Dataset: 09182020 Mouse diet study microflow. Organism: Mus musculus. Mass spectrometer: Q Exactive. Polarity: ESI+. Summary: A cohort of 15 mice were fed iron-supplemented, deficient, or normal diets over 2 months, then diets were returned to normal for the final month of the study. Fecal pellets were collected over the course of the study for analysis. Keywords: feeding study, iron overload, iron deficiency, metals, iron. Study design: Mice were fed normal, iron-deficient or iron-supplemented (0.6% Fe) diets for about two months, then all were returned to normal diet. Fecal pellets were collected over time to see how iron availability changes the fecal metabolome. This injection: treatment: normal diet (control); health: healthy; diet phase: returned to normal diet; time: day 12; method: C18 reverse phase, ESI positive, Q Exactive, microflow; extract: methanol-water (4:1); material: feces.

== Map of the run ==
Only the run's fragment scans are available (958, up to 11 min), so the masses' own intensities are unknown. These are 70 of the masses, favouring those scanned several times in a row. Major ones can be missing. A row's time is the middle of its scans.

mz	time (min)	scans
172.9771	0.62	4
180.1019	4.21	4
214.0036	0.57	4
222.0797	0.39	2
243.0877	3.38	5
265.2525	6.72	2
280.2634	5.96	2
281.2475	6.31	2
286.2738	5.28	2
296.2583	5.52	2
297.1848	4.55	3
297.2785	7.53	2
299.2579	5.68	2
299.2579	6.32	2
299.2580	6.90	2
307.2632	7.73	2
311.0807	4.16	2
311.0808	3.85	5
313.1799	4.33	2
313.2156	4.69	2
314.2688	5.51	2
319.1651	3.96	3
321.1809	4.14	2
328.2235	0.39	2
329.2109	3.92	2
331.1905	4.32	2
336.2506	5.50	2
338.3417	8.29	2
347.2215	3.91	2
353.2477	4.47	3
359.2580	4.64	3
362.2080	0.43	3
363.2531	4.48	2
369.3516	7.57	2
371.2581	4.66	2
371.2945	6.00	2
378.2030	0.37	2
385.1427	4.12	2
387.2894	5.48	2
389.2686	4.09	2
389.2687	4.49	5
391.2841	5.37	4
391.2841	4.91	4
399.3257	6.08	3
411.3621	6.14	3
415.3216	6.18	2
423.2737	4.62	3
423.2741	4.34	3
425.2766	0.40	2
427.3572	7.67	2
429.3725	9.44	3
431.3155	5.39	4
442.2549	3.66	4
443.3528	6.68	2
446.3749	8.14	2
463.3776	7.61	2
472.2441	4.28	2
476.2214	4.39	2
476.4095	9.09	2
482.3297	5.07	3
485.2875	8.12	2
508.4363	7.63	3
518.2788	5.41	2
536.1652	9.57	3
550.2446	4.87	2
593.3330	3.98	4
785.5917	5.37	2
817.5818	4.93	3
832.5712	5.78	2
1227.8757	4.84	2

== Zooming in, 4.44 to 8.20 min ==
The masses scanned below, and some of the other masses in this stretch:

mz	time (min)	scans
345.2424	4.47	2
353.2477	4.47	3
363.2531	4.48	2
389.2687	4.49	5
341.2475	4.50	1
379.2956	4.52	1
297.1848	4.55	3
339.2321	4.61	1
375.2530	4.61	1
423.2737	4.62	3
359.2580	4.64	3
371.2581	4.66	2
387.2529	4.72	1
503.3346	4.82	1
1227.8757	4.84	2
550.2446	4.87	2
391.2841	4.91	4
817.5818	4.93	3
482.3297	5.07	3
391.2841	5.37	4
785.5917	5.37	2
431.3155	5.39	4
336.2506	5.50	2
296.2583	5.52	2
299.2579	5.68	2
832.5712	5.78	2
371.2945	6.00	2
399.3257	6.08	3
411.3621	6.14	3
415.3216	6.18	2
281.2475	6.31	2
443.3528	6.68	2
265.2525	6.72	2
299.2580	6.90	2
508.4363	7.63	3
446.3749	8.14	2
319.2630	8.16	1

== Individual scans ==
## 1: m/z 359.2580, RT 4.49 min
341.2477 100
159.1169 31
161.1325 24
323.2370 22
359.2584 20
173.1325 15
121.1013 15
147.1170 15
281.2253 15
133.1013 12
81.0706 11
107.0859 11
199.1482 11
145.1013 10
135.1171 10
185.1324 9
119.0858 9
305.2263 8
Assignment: The ion is C23H35O3+. Confidence 1.00. Likely class: Steroids and steroid derivatives.
Fragment ions: 81.0706 C6H9+; 107.0859 C8H11+; 119.0858 C9H11+; 121.1013 C9H13+; 133.1013 C10H13+; 135.1171 C10H15+; 145.1013 C11H13+; 147.1170 C11H15+; 159.1169 C12H15+; 161.1325 C12H17+ loss of C11H18O3; 173.1325 C13H17+ loss of C10H18O3; 185.1324 C14H17+ loss of C9H18O3; 199.1482 C15H19+ loss of C8H16O3; 305.2263 C23H29+ loss of 3 H2O; 323.2370 C23H31O+ loss of 2 H2O; 341.2477 C23H33O2+ loss of H2O; 359.2584 C23H35O3+ (precursor)

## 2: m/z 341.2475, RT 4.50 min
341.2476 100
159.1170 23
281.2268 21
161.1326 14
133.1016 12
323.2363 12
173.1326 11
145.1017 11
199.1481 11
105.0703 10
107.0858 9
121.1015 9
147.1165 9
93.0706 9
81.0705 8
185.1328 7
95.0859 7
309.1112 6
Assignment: The ion is C23H33O2+. Confidence 1.00. Likely class: Steroids and steroid derivatives.
Fragment ions: 81.0705 C6H9+; 93.0706 C7H9+; 95.0859 C7H11+; 105.0703 C8H9+; 107.0858 C8H11+; 121.1015 C9H13+; 133.1016 C10H13+; 145.1017 C11H13+ loss of C12H20O2; 147.1165 C11H15+ loss of C12H18O2; 159.1170 C12H15+ loss of C11H18O2; 161.1326 C12H17+ loss of C11H16O2; 173.1326 C13H17+ loss of C10H16O2; 185.1328 C14H17+ loss of C9H16O2; 199.1481 C15H19+ loss of C8H14O2; 281.2268 C21H29+ loss of C2H4O2; 341.2476 C23H33O2+ (precursor)

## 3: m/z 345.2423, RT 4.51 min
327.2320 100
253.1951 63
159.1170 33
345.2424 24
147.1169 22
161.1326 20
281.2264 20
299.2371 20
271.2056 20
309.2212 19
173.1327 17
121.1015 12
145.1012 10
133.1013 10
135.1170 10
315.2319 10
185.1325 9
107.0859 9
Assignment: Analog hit: a known compound | CC1(C(=O)O)CCCC2(C)C1CCC13CC(CCC21)C1(CO)OC31 | [M+H-H2O]+ | delta +28.0313 | +C2H4. 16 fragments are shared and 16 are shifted. Ion formula C22H33O3+. The scaffold is a hypothesis.
Fragment ions: 107.0859 C8H11+; 121.1015 C9H13+; 133.1013 C10H13+; 135.1170 C10H15+; 145.1012 C11H13+; 147.1169 C11H15+ loss of C11H18O3; 159.1170 C12H15+ loss of C10H18O3; 161.1326 C12H17+ loss of C10H16O3; 173.1327 C13H17+ loss of C9H16O3; 185.1325 C14H17+ loss of C8H16O3; 253.1951 C19H25+ loss of C3H8O3; 271.2056 C19H27O+ loss of C3H6O2; 281.2264 C21H29+ loss of CH2O2 + H2O; 299.2371 C21H31O+ loss of CH2O2; 309.2212 C22H29O+ loss of 2 H2O; 315.2319 C21H31O2+ loss of CH2O; 327.2320 C22H31O2+ loss of H2O; 345.2424 C22H33O3+ (precursor)

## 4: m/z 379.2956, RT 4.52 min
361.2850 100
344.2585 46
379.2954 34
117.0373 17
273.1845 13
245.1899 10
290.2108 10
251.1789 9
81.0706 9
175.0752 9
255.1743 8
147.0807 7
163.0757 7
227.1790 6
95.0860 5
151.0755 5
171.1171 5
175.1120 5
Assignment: C22H39N2O3+; most likely C22H38N2O3 as [M+H]+. No structure assigned. Confidence 0.89.
Fragment ions: 81.0706 C6H9+; 95.0860 C7H11+; 147.0807 C10H11O+; 151.0755 C9H11O2+; 163.0757 C10H11O2+; 171.1171 C13H15+; 175.0752 C11H11O2+; 175.1120 C12H15O+; 245.1899 C17H25O+ loss of C5H14N2O2; 251.1789 C19H23+; 344.2585 C22H34NO2+ loss of H2O + NH3; 361.2850 C22H37N2O2+ loss of H2O; 379.2954 C22H39N2O3+ (precursor)

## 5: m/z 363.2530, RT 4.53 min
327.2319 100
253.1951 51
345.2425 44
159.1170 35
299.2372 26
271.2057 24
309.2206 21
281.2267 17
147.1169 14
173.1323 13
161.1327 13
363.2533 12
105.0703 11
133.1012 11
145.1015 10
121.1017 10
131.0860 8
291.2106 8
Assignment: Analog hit: aphidicolin | CC1(CO)C(O)CCC2(C)C1CCC1CC3CC12CCC3(O)CO | [M+H-H2O]+ | delta +42.0106 | +C2H2O. (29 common, 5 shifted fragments) Ion formula C22H35O4+. Treat the relationship as a lead only.
Fragment ions: 105.0703 C8H9+; 121.1017 C9H13+; 131.0860 C10H11+; 133.1012 C10H13+; 145.1015 C11H13+; 147.1169 C11H15+; 159.1170 C12H15+; 161.1327 C12H17+; 173.1323 C13H17+ loss of C9H18O4; 299.2372 C21H31O+ loss of CH2O2 + H2O; 327.2319 C22H31O2+ loss of 2 H2O; 345.2425 C22H33O3+ loss of H2O; 363.2533 C22H35O4+ (precursor)

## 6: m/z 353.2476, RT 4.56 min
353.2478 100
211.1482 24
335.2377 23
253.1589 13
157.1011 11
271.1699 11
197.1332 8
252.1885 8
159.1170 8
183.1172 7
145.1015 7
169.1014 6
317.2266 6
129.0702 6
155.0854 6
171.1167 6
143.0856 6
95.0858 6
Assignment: The ion is C24H33O2+. Confidence 1.00. Likely class: Steroids and steroid derivatives. Possibly formed in the source.
Fragment ions: 95.0858 C7H11+; 129.0702 C10H9+; 143.0856 C11H11+; 145.1015 C11H13+; 155.0854 C12H11+ loss of C12H22O2; 157.1011 C12H13+ loss of C12H20O2; 159.1170 C12H15+ loss of C12H18O2; 169.1014 C13H13+ loss of C11H20O2; 171.1167 C13H15+ loss of C11H18O2; 183.1172 C14H15+ loss of C10H18O2; 197.1332 C15H17+ loss of C9H16O2; 211.1482 C16H19+ loss of C8H14O2; 252.1885 C19H24+•; 253.1589 C18H21O+ loss of C6H12O; 271.1699 C18H23O2+ loss of C6H10; 317.2266 C24H29+ loss of 2 H2O; 335.2377 C24H31O+ loss of H2O; 353.2478 C24H33O2+ (precursor)

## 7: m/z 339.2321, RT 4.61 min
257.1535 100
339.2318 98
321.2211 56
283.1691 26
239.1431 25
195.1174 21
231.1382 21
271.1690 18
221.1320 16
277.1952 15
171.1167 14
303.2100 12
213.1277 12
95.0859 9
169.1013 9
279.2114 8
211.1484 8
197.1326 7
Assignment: Ion formula probably C23H31O2+. Confidence 0.81.
Fragment ions: 95.0859 C7H11+; 169.1013 C13H13+ loss of C10H18O2; 171.1167 C13H15+ loss of C10H16O2; 195.1174 C15H15+ loss of C8H16O2; 197.1326 C15H17+ loss of C8H14O2; 211.1484 C16H19+ loss of C7H12O2; 213.1277 C15H17O+ loss of C8H14O; 221.1320 C17H17+ loss of C6H14O2; 231.1382 C15H19O2+ loss of C8H12; 239.1431 C17H19O+ loss of C6H12O; 257.1535 C17H21O2+ loss of C6H10; 271.1690 C18H23O2+ loss of C5H8; 277.1952 C21H25+ loss of C2H6O2; 279.2114 C21H27+ loss of C2H4O2; 283.1691 C19H23O2+ loss of C4H8; 321.2211 C23H29O+ loss of H2O; 339.2318 C23H31O2+ (precursor)

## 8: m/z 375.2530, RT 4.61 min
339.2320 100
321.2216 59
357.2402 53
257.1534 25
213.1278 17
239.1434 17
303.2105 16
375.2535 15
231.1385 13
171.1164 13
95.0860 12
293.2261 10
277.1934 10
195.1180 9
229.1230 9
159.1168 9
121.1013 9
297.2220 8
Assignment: The ion is C23H35O4+. Confidence 1.00. Likely class: Steroids and steroid derivatives.
Ranked candidates: 0.40 CC(CC(=O)O)C1CCC2C3C(=O)CC4CC(O)CCC4(C)C3CC(O)C12C as [M+H-H2O]+; 0.07 CC12CCC(O)CC1CCC1C2CC(O)C2(C)C(C3=CC(=O)OC3)CCC12 as [M+H]+; 0.04 Digitoxigenin, CC12CCC(O)CC1CCC1C2CCC2(C)C(C3=CC(=O)OC3)CCC12O as [M+H]+; 0.03 CC12CCC(O)CC1CC(=O)C1C2CC(O)C2(C)C(CCCC(=O)O)CCC12 as [M+H-H2O]+; 0.46 something else
Fragment ions: 95.0860 C7H11+; 121.1013 C9H13+; 159.1168 C12H15+; 171.1164 C13H15+; 195.1180 C15H15+; 213.1278 C15H17O+ loss of C8H18O3; 229.1230 C15H17O2+ loss of C8H18O2; 231.1385 C15H19O2+ loss of C8H16O2; 257.1534 C17H21O2+ loss of C6H14O2; 293.2261 C22H29+; 297.2220 C21H29O+ loss of C2H6O3; 303.2105 C23H27+; 321.2216 C23H29O+ loss of 3 H2O; 339.2320 C23H31O2+ loss of 2 H2O; 375.2535 C23H35O4+ (precursor)

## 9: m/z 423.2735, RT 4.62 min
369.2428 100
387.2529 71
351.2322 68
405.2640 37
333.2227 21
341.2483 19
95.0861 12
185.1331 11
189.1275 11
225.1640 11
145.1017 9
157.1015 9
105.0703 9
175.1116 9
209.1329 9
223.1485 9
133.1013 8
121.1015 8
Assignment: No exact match. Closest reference: 3a-7,12-diketo-cholanic-acid, CC(CCC(=O)O)C1CCC2C3C(=O)CC4CC(O)CCC4(C)C3CC(=O)C12C ([M+H]+ 405.2636), shifted by +18.0106 (+H2O). 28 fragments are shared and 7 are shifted. Ion formula C24H39O6+. Likely change: water added: a hydrated form, or a less dehydrated ion of the same compound. The link is tentative.
Fragment ions: 95.0861 C7H11+; 105.0703 C8H9+; 121.1015 C9H13+; 133.1013 C10H13+; 145.1017 C11H13+; 157.1015 C12H13+; 175.1116 C12H15O+; 185.1331 C14H17+; 189.1275 C13H17O+; 209.1329 C16H17+; 223.1485 C17H19+; 333.2227 C24H29O+; 341.2483 C23H33O2+; 351.2322 C24H31O2+; 369.2428 C24H33O3+ loss of 3 H2O; 387.2529 C24H35O4+ loss of 2 H2O; 405.2640 C24H37O5+ loss of H2O

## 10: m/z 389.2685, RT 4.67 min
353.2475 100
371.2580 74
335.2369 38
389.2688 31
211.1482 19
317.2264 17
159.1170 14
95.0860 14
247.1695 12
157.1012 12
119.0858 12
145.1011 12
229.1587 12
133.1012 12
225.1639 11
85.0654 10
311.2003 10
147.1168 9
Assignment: The ion is C24H37O4+. Confidence 1.00. Likely class: Steroids and steroid derivatives.
Fragment ions: 85.0654 C5H9O+; 95.0860 C7H11+; 119.0858 C9H11+; 133.1012 C10H13+; 145.1011 C11H13+; 147.1168 C11H15+; 157.1012 C12H13+; 159.1170 C12H15+; 211.1482 C16H19+ loss of C8H18O4; 225.1639 C17H21+ loss of C7H16O4; 229.1587 C16H21O+ loss of C8H16O3; 247.1695 C16H23O2+ loss of C8H14O2; 311.2003 C21H27O2+; 317.2264 C24H29+; 335.2369 C24H31O+ loss of 3 H2O; 353.2475 C24H33O2+ loss of 2 H2O; 371.2580 C24H35O3+ loss of H2O; 389.2688 C24H37O4+ (precursor)

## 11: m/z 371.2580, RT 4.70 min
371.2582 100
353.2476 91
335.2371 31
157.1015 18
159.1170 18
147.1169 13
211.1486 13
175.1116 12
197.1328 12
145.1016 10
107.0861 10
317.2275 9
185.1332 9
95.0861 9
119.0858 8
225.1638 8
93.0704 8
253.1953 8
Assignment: The ion is C24H35O3+. Confidence 1.00. Likely class: Steroids and steroid derivatives.
Fragment ions: 93.0704 C7H9+; 95.0861 C7H11+; 107.0861 C8H11+; 119.0858 C9H11+; 145.1016 C11H13+; 147.1169 C11H15+; 157.1015 C12H13+; 159.1170 C12H15+; 175.1116 C12H15O+ loss of C12H20O2; 185.1332 C14H17+ loss of C10H18O3; 197.1328 C15H17+ loss of C9H18O3; 211.1486 C16H19+ loss of C8H16O3; 225.1638 C17H21+ loss of C7H14O3; 253.1953 C19H25+ loss of C5H10O3; 317.2275 C24H29+ loss of 3 H2O; 335.2371 C24H31O+ loss of 2 H2O; 353.2476 C24H33O2+ loss of H2O; 371.2582 C24H35O3+ (precursor)

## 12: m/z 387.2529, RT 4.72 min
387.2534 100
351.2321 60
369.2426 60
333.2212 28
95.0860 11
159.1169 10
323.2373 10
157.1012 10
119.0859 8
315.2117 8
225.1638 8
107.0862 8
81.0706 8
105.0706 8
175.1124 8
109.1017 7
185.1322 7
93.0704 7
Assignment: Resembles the [M+H]+ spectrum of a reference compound (CC(CCC(=O)O)C1CCC2C3C(=O)CC4CC(=O)CCC4(C)C3CCC12C, m/z 389.2686); the precursor differs by -H2. 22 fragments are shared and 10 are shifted. That gives C24H34O4 ([M+H]+). The scaffold is a hypothesis.
Fragment ions: 81.0706 C6H9+; 93.0704 C7H9+; 95.0860 C7H11+; 105.0706 C8H9+; 107.0862 C8H11+; 109.1017 C8H13+; 119.0859 C9H11+; 157.1012 C12H13+; 159.1169 C12H15+; 175.1124 C12H15O+; 185.1322 C14H17+; 225.1638 C17H21+ loss of C7H14O4; 315.2117 C24H27+; 333.2212 C24H29O+ loss of 3 H2O; 351.2321 C24H31O2+ loss of 2 H2O; 369.2426 C24H33O3+ loss of H2O; 387.2534 C24H35O4+ (precursor)

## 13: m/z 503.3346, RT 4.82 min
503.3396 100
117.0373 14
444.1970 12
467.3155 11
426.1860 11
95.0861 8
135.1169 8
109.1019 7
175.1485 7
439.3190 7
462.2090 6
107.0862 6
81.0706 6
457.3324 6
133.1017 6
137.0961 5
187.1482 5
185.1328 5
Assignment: Neutral losses: 2 H2O to 467.3155, CH2O2 + H2O to 439.3190. By mass alone: 137.0961 C9H13O+, 135.1169 C10H15+, 133.1017 C10H13+, 109.1019 C8H13+, 95.0861 C7H11+. No confident formula. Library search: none.

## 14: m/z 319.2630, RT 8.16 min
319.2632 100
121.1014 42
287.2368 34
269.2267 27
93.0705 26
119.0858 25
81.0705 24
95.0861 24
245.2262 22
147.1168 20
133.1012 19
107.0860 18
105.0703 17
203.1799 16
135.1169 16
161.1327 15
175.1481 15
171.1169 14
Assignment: Tentative: FA 20:4 methyl ester (C21H34O2, [M+H]+). Class: fatty acid ester.
Fragment ions: 93.0705 C7H9+; 95.0861 C7H11+; 105.0703 C8H9+; 107.0860 C8H11+; 119.0858 C9H11+; 121.1014 C9H13+ loss of C12H22O2; 133.1012 C10H13+ loss of C11H22O2; 135.1169 C10H15+ loss of C11H20O2; 147.1168 C11H15+ loss of C10H20O2; 161.1327 C12H17+ loss of C9H18O2; 171.1169 C13H15+; 175.1481 C13H19+ loss of C8H16O2; 203.1799 C15H23+ loss of C6H12O2; 245.2262 C18H29+ loss of C3H6O2; 269.2267 C20H29+; 287.2368 C20H31O+ loss of CH4O; 319.2632 C21H35O2+ (precursor)

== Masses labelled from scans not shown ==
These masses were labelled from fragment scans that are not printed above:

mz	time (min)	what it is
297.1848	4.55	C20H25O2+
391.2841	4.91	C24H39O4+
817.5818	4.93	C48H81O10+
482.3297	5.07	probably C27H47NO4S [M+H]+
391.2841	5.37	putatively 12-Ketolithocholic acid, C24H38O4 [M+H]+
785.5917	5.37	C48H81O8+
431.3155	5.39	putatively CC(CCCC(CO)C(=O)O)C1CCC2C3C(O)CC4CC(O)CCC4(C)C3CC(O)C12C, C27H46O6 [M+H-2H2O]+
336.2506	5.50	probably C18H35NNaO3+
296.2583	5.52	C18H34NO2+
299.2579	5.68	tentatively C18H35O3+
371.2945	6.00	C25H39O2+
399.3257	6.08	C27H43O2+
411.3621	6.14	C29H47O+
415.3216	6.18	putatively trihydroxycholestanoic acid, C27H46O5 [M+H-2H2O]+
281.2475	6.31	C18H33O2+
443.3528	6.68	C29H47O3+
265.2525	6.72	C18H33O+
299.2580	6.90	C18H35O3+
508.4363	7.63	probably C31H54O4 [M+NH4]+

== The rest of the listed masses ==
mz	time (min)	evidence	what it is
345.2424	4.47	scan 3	C22H33O3+
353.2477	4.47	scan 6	C24H33O2+
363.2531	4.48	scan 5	C22H35O4+
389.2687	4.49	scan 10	C24H37O4+
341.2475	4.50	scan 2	C23H33O2+
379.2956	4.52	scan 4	probably C22H38N2O3 [M+H]+
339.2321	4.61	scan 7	tentatively C23H31O2+
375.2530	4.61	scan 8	C23H35O4+
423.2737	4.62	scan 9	C24H39O6+
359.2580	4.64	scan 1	C23H35O3+
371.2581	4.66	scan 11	C24H35O3+
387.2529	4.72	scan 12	probably C24H34O4 [M+H]+
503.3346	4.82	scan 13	unknown
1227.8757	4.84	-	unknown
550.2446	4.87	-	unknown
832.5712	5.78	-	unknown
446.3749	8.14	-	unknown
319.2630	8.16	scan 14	tentatively FA 20:4 methyl ester or an isomer, C21H34O2 [M+H]+